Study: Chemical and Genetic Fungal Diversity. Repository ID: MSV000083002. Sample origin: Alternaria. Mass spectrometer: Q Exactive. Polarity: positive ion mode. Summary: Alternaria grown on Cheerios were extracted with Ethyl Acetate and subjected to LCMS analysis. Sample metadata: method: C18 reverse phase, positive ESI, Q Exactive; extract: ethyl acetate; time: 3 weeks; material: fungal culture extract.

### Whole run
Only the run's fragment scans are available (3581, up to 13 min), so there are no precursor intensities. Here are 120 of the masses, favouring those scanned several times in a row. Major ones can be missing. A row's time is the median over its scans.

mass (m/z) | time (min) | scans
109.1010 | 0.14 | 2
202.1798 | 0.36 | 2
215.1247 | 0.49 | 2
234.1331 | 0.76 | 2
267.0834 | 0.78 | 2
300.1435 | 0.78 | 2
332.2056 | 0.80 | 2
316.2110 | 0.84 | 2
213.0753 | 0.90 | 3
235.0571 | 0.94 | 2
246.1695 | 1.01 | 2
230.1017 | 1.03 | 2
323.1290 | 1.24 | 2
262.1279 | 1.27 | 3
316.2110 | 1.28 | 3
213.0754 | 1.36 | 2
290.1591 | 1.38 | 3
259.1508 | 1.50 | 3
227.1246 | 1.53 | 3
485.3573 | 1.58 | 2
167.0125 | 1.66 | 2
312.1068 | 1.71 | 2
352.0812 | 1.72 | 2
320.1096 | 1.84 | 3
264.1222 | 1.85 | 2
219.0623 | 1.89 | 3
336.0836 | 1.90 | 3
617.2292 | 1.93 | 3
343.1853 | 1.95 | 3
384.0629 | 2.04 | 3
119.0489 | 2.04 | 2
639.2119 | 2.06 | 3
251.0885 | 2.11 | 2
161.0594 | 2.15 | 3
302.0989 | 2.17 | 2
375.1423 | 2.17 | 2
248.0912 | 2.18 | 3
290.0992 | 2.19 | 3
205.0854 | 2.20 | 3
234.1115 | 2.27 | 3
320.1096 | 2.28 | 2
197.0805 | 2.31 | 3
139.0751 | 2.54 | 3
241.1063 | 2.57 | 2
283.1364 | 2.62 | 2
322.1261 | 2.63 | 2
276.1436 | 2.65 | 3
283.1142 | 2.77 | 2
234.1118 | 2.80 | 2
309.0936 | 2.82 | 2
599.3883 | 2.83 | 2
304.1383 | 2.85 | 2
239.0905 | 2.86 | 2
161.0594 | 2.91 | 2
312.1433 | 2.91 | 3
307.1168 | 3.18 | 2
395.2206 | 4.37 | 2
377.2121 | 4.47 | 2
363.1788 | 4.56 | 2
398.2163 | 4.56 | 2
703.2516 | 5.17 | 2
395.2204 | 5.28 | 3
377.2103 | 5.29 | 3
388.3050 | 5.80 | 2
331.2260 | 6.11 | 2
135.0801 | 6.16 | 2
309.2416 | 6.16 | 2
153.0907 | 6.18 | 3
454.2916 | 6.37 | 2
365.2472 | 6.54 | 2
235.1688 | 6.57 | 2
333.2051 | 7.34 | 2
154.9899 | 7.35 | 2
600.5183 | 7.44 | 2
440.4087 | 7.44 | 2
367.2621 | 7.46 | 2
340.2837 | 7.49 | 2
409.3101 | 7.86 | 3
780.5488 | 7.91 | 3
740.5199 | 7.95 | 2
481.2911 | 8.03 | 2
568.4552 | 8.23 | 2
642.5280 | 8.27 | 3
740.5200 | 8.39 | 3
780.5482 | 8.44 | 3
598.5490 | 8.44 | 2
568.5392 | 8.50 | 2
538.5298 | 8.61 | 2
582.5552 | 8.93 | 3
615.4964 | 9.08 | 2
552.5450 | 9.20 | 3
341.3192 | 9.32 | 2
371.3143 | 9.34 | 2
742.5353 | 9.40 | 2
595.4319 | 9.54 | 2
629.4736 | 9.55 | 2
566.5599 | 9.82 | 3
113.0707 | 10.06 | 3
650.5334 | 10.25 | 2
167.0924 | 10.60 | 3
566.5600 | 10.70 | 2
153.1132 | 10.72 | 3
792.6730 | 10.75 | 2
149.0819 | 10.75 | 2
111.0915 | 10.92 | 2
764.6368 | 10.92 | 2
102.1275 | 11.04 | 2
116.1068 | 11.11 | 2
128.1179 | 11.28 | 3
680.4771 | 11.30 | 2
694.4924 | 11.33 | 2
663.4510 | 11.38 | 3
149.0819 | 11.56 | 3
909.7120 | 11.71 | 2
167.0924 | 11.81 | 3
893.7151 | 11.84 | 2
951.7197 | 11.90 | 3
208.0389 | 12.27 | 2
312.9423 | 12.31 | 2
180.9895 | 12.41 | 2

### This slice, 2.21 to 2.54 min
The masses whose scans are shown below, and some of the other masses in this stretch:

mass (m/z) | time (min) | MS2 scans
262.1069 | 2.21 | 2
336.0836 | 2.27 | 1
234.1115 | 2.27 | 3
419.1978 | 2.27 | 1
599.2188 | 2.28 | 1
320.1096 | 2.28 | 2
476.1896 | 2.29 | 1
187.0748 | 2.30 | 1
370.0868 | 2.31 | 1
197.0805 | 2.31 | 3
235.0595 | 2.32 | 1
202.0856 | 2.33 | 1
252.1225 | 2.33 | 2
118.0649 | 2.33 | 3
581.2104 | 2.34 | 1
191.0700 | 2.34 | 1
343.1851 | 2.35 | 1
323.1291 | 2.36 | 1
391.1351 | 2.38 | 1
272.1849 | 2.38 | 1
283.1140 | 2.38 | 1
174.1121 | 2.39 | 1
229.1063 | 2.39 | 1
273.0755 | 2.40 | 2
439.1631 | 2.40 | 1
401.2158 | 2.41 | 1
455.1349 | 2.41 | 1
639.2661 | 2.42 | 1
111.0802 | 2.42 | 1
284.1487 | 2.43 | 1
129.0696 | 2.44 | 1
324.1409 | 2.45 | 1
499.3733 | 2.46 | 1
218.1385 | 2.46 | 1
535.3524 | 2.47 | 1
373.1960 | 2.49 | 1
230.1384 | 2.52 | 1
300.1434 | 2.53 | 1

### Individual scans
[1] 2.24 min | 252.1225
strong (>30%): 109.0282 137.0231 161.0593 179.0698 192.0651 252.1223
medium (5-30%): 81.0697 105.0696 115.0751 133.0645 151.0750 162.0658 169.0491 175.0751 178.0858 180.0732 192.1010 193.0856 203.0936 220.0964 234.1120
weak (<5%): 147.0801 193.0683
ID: Composition C13H18NO4+; not identified further. Confidence 0.99.
Assigned peaks:
  81.0697: C6H9+
  105.0696: C8H9+
  109.0282: C6H5O2+
  115.0751: C6H11O2+
  133.0645: C9H9O+
  137.0231: C7H5O3+
  147.0801: C10H11O+
  151.0750: C9H11O2+
  161.0593: C10H9O2+ loss of C3H9NO2
  169.0491: C8H9O4+ loss of C5H9N
  175.0751: C11H11O2+ loss of C2H7NO2
  178.0858: C10H12NO2+ loss of C3H6O2
  179.0698: C10H11O3+ loss of C3H7NO
  192.0651: C10H10NO3+ loss of C3H8O
  192.1010: C11H14NO2+ loss of C2H4O2
  193.0856: C11H13O3+ loss of C2H5NO
  203.0936: C12H13NO2+•
  220.0964: C12H14NO3+ loss of CH4O
  234.1120: C13H16NO3+ loss of H2O
  252.1223: C13H18NO4+ precursor

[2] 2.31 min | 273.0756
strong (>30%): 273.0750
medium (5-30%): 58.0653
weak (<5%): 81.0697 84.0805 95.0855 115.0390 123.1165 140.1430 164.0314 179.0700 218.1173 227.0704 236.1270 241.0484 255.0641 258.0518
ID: Ion formula probably C15H13O5+.

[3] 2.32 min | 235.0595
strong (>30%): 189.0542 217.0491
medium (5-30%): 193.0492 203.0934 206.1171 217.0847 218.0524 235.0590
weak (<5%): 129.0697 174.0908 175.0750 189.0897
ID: Likely formula C12H10O5 ([M+H]+, ion C12H11O5+). Confidence 0.90.
Ranked candidates for C12H10O5 [M+H]+:
  Cc1cc(=O)c2c(CC(=O)O)cc(O)cc2o1 (0.12)
  Anhydrobrazilic Acid, COc1ccc2c(=O)c(CC(=O)O)coc2c1 (0.08)
  6-acetyl-5,7-dihydroxy-2-methylchromen-4-one, CC(=O)c1c(O)cc2oc(C)cc(=O)c2c1O (0.04)
  something else (0.76)
Assigned peaks:
  129.0697: C10H9+
  189.0542: C11H9O3+ loss of CH2O2
  193.0492: C10H9O4+ loss of C2H2O
  217.0491: C12H9O4+ loss of H2O
  235.0590: C12H11O5+ precursor

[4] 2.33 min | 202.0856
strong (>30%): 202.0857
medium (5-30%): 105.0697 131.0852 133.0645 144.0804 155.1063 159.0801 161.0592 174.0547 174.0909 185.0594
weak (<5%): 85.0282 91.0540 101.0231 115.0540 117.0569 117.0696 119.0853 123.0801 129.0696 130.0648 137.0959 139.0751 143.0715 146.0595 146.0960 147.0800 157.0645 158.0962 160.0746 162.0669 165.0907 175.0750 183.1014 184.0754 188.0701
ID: Composition C12H12NO2+; not identified further. Confidence 0.97.
Assigned peaks:
  85.0282: C4H5O2+
  91.0540: C7H7+
  105.0697: C8H9+ loss of C4H3NO2
  115.0540: C9H7+ loss of C3H5NO2
  117.0569: C8H7N+•
  117.0696: C9H9+ loss of C3H3NO2
  119.0853: C9H11+ loss of C3HNO2
  129.0696: C10H9+ loss of C2H3NO2
  130.0648: C9H8N+ loss of C3H4O2
  131.0852: C10H11+ loss of C2HNO2
  133.0645: C9H9O+ loss of C3H3NO
  144.0804: C10H10N+ loss of C2H2O2
  146.0595: C9H8NO+ loss of C3H4O
  146.0960: C10H12N+ loss of C2O2
  147.0800: C10H11O+ loss of C2HNO
  157.0645: C11H9O+ loss of CH3NO
  158.0962: C11H12N+ loss of CO2
  159.0801: C11H11O+ loss of HNCO
  160.0746: C10H10NO+ loss of C2H2O
  161.0592: C10H9O2+ loss of C2H3N
  162.0669: C10H10O2+•
  174.0547: C10H8NO2+ loss of C2H4
  174.0909: C11H12NO+ loss of CO
  175.0750: C11H11O2+ loss of HCN
  184.0754: C12H10NO+ loss of H2O
  185.0594: C12H9O2+ loss of NH3
  188.0701: C11H10NO2+ loss of CH2
  202.0857: C12H12NO2+ precursor

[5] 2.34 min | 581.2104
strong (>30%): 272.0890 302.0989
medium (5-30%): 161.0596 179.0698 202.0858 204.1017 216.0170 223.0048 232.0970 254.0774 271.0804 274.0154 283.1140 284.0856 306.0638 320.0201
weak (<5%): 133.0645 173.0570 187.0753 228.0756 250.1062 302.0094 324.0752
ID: Ion formula probably C28H34N2NaO10+. Another ion of the same compound would help confirm this. Confidence 0.84.
Assigned peaks:
  133.0645: C9H9O+
  161.0596: C10H9O2+
  173.0570: C9H10NaO2+
  179.0698: C10H11O3+
  187.0753: C12H11O2+
  202.0858: C12H12NO2+
  204.1017: C12H14NO2+
  232.0970: C13H14NO3+
  250.1062: C13H16NO4+
  254.0774: C13H13NNaO3+
  271.0804: C12H15O7+
  272.0890: C13H15NNaO4+
  274.0154: C7H9NNaO9+
  283.1140: C12H20NaO6+
  302.0989: C14H17NNaO5+

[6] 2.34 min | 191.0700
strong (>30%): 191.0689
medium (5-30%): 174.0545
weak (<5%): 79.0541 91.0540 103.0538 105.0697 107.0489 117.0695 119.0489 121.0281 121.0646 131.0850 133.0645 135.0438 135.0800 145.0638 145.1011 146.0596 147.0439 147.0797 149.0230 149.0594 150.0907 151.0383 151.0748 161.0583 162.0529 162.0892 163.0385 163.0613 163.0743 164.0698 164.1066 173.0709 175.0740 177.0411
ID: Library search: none. No formula scored well. Losses from the precursor: CO to 163.0743, C2H4 to 163.0385, C2H2O to 149.0594, CO2 to 147.0797. Fragments with one fitting formula: 147.0797 C10H11O+, 135.0800 C9H11O+, 131.0850 C10H11+, 121.0646 C8H9O+, 117.0695 C9H9+, 107.0489 C7H7O+, 105.0697 C8H9+, 103.0538 C8H7+, 91.0540 C7H7+, 79.0541 C6H7+.

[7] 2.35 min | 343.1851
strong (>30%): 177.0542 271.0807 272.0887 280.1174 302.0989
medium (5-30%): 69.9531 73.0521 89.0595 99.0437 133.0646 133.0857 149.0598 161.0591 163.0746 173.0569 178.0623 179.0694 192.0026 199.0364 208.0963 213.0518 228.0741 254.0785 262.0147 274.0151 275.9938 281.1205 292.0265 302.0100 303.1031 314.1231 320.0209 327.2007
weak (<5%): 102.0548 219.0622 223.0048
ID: Probably not a sample metabolite as such: calcium adduct ion, CaC10H31N4O6+. Confidence 0.53.

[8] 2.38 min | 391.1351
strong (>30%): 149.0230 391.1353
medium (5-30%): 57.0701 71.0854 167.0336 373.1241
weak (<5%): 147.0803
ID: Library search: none. No formula scored well. Losses from the precursor: H2O to 373.1241. Fragments with one fitting formula: 71.0854 C5H11+, 57.0701 C4H9+.

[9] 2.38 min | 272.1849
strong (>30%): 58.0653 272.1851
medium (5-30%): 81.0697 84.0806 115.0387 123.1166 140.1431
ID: Likely formula C14H25NO4 ([M+H]+, ion C14H26NO4+). Confidence 0.96. Likely class: Fatty Acyls.
Ranked candidates for C14H25NO4 [M+H]+:
  COC(=O)CCC(=O)OC1CC(C)(C)NC(C)(C)C1 (0.25)
  CC1(C)CC(OC(=O)CCCC(=O)O)CC(C)(C)N1 (0.23)
  CC(CC(=O)OC1CC(C)(C)NC(C)(C)C1)C(=O)O (0.04)
  something else (0.48)
Assigned peaks:
  58.0653: C3H8N+
  81.0697: C6H9+
  84.0806: C5H10N+
  115.0387: C5H7O3+
  123.1166: C9H15+
  140.1431: C9H18N+
  272.1851: C14H26NO4+ precursor

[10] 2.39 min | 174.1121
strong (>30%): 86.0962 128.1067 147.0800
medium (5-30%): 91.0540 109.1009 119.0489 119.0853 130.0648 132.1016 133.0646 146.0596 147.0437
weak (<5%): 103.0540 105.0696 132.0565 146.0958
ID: Likely formula C8H15NO3 ([M+H]+, ion C8H16NO3+). Confidence 0.93.
Ranked candidates for C8H15NO3 [M+H]+:
  N-acetyl-l-leucine, CC(=O)NC(CC(C)C)C(=O)O (0.07)
  N-Acetyl-allo-isoleucine, CCC(C)C(NC(C)=O)C(=O)O (0.07)
  N-acetyl-d-norleucine, CCCCC(NC(C)=O)C(=O)O (0.04)
  something else (0.82)
Assigned peaks:
  86.0962: C5H12N+ loss of C3H4O3
  91.0540: C7H7+
  103.0540: C8H7+
  128.1067: C7H14NO+ loss of CH2O2
  132.1016: C6H14NO2+ loss of C2H2O

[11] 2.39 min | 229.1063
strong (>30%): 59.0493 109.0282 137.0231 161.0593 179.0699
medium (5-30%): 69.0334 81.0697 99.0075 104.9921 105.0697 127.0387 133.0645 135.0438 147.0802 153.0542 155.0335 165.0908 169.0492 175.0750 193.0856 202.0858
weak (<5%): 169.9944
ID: Likely formula C11H16O5 ([M+H]+, ion C11H17O5+). Confidence 0.98.
Assigned peaks:
  59.0493: C3H7O+
  69.0334: C4H5O+
  81.0697: C6H9+
  99.0075: C4H3O3+
  105.0697: C8H9+
  109.0282: C6H5O2+
  127.0387: C6H7O3+
  133.0645: C9H9O+
  135.0438: C8H7O2+
  147.0802: C10H11O+
  153.0542: C8H9O3+ loss of C3H8O2
  155.0335: C7H7O4+ loss of C4H10O
  161.0593: C10H9O2+
  165.0908: C10H13O2+ loss of CH2O2 + H2O
  169.0492: C8H9O4+ loss of C3H8O
  175.0750: C11H11O2+ loss of 3 H2O
  179.0699: C10H11O3+
  193.0856: C11H13O3+ loss of 2 H2O

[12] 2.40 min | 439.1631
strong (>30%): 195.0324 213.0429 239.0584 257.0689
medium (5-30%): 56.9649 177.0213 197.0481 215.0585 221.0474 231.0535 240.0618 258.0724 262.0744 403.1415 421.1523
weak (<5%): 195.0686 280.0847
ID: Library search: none. Candidate ion formulas, none certain: C19H27N4O6S+, score 0.24. Losses from the precursor: 2 H2O to 403.1415.

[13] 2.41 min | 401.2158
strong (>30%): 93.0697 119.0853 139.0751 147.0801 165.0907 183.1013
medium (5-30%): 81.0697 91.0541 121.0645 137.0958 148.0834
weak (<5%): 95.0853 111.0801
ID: Composition C20H33O8+; not identified further. Confidence 0.99.
Assigned peaks:
  81.0697: C6H9+
  91.0541: C7H7+
  93.0697: C7H9+
  95.0853: C7H11+
  111.0801: C7H11O+
  119.0853: C9H11+
  121.0645: C8H9O+
  137.0958: C9H13O+
  139.0751: C8H11O2+
  147.0801: C10H11O+
  165.0907: C10H13O2+
  183.1013: C10H15O3+

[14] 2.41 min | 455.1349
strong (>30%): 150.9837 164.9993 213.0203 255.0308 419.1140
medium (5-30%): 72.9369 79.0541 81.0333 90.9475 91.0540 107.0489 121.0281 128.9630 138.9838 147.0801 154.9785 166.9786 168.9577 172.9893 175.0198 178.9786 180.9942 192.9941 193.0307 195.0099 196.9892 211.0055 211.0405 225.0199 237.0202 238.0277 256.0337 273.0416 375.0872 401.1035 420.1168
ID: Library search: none. No formula scored well. Losses from the precursor: 2 H2O to 419.1140. Fragments with one fitting formula: 107.0489 C7H7O+, 91.0540 C7H7+, 81.0333 C5H5O+, 79.0541 C6H7+.

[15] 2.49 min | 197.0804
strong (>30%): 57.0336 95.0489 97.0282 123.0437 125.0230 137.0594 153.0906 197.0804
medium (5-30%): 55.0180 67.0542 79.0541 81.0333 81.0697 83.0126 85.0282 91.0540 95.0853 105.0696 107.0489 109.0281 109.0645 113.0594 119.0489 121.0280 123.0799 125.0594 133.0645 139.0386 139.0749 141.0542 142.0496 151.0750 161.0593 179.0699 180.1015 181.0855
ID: Composition C10H13O4+; not identified further. Confidence 1.00.
Assigned peaks:
  55.0180: C3H3O+
  57.0336: C3H5O+
  67.0542: C5H7+
  79.0541: C6H7+
  81.0333: C5H5O+
  81.0697: C6H9+
  83.0126: C4H3O2+
  85.0282: C4H5O2+
  91.0540: C7H7+
  95.0489: C6H7O+
  95.0853: C7H11+
  97.0282: C5H5O2+
  105.0696: C8H9+ loss of C2H4O4
  107.0489: C7H7O+ loss of C3H6O3
  109.0281: C6H5O2+ loss of C4H8O2
  109.0645: C7H9O+ loss of C3H4O3
  113.0594: C6H9O2+ loss of C4H4O2
  119.0489: C8H7O+ loss of C2H6O3
  121.0280: C7H5O2+ loss of C3H8O2
  123.0437: C7H7O2+ loss of C3H6O2
  123.0799: C8H11O+ loss of C2H2O3
  125.0230: C6H5O3+ loss of C4H8O
  125.0594: C7H9O2+ loss of C3H4O2
  133.0645: C9H9O+ loss of CH2O2 + H2O
  137.0594: C8H9O2+ loss of C2H4O2
  139.0386: C7H7O3+ loss of C3H6O
  139.0749: C8H11O2+ loss of C2H2O2
  141.0542: C7H9O3+ loss of C3H4O
  151.0750: C9H11O2+ loss of CH2O2
  153.0906: C9H13O2+ loss of CO2
  161.0593: C10H9O2+ loss of 2 H2O
  179.0699: C10H11O3+ loss of H2O
  197.0804: C10H13O4+ precursor

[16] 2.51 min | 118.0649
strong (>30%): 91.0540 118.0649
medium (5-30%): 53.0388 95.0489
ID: Composition C8H8N+; not identified further. Confidence 1.00.
Assigned peaks:
  53.0388: C4H5+ loss of C4H3N
  91.0540: C7H7+ loss of HCN
  118.0649: C8H8N+ precursor

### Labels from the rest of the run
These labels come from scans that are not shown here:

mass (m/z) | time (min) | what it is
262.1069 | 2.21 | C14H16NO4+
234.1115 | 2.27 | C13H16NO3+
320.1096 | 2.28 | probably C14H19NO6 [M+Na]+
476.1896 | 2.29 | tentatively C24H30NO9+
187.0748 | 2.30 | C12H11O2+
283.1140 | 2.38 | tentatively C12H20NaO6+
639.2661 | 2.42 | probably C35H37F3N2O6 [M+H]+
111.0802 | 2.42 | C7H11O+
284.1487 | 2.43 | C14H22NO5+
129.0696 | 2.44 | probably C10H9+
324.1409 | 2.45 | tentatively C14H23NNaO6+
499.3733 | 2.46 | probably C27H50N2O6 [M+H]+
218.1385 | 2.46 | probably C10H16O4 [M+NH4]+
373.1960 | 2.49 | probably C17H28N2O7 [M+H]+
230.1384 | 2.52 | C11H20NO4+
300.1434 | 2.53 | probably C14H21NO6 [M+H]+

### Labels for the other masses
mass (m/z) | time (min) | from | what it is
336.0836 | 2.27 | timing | probably [M+K]+ of the molecule that gives 320.1096 (C14H19NO6)
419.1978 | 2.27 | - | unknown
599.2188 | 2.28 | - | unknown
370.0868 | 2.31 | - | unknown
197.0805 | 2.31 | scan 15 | C10H13O4+
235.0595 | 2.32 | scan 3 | probably C12H10O5 [M+H]+
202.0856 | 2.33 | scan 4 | C12H12NO2+
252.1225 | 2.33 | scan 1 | C13H18NO4+
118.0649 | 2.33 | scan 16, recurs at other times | C8H8N+ (perhaps background, or a peak's tail)
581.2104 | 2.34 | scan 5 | tentatively C28H34N2NaO10+
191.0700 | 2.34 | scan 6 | unknown
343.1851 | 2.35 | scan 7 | probably a calcium adduct ion
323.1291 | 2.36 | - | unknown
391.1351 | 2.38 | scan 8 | unknown
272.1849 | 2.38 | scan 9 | probably C14H25NO4 [M+H]+
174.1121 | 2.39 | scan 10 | probably C8H15NO3 [M+H]+
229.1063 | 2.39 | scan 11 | probably C11H16O5 [M+H]+
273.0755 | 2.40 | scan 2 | tentatively C15H13O5+
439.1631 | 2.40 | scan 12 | unknown
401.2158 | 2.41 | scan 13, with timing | probably [2M+H]+ of the molecule that gives 218.1385 (C10H16O4)
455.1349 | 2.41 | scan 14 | unknown
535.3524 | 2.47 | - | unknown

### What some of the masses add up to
- At 2.28 min, 2 masses probably come from one molecule, C14H19NO6: 320.1096 [M+Na]+ and 336.0836 [M+K]+.
- At 2.46 min, 2 masses probably come from one molecule, C10H16O4: 218.1385 [M+NH4]+ and 401.2158 [2M+H]+.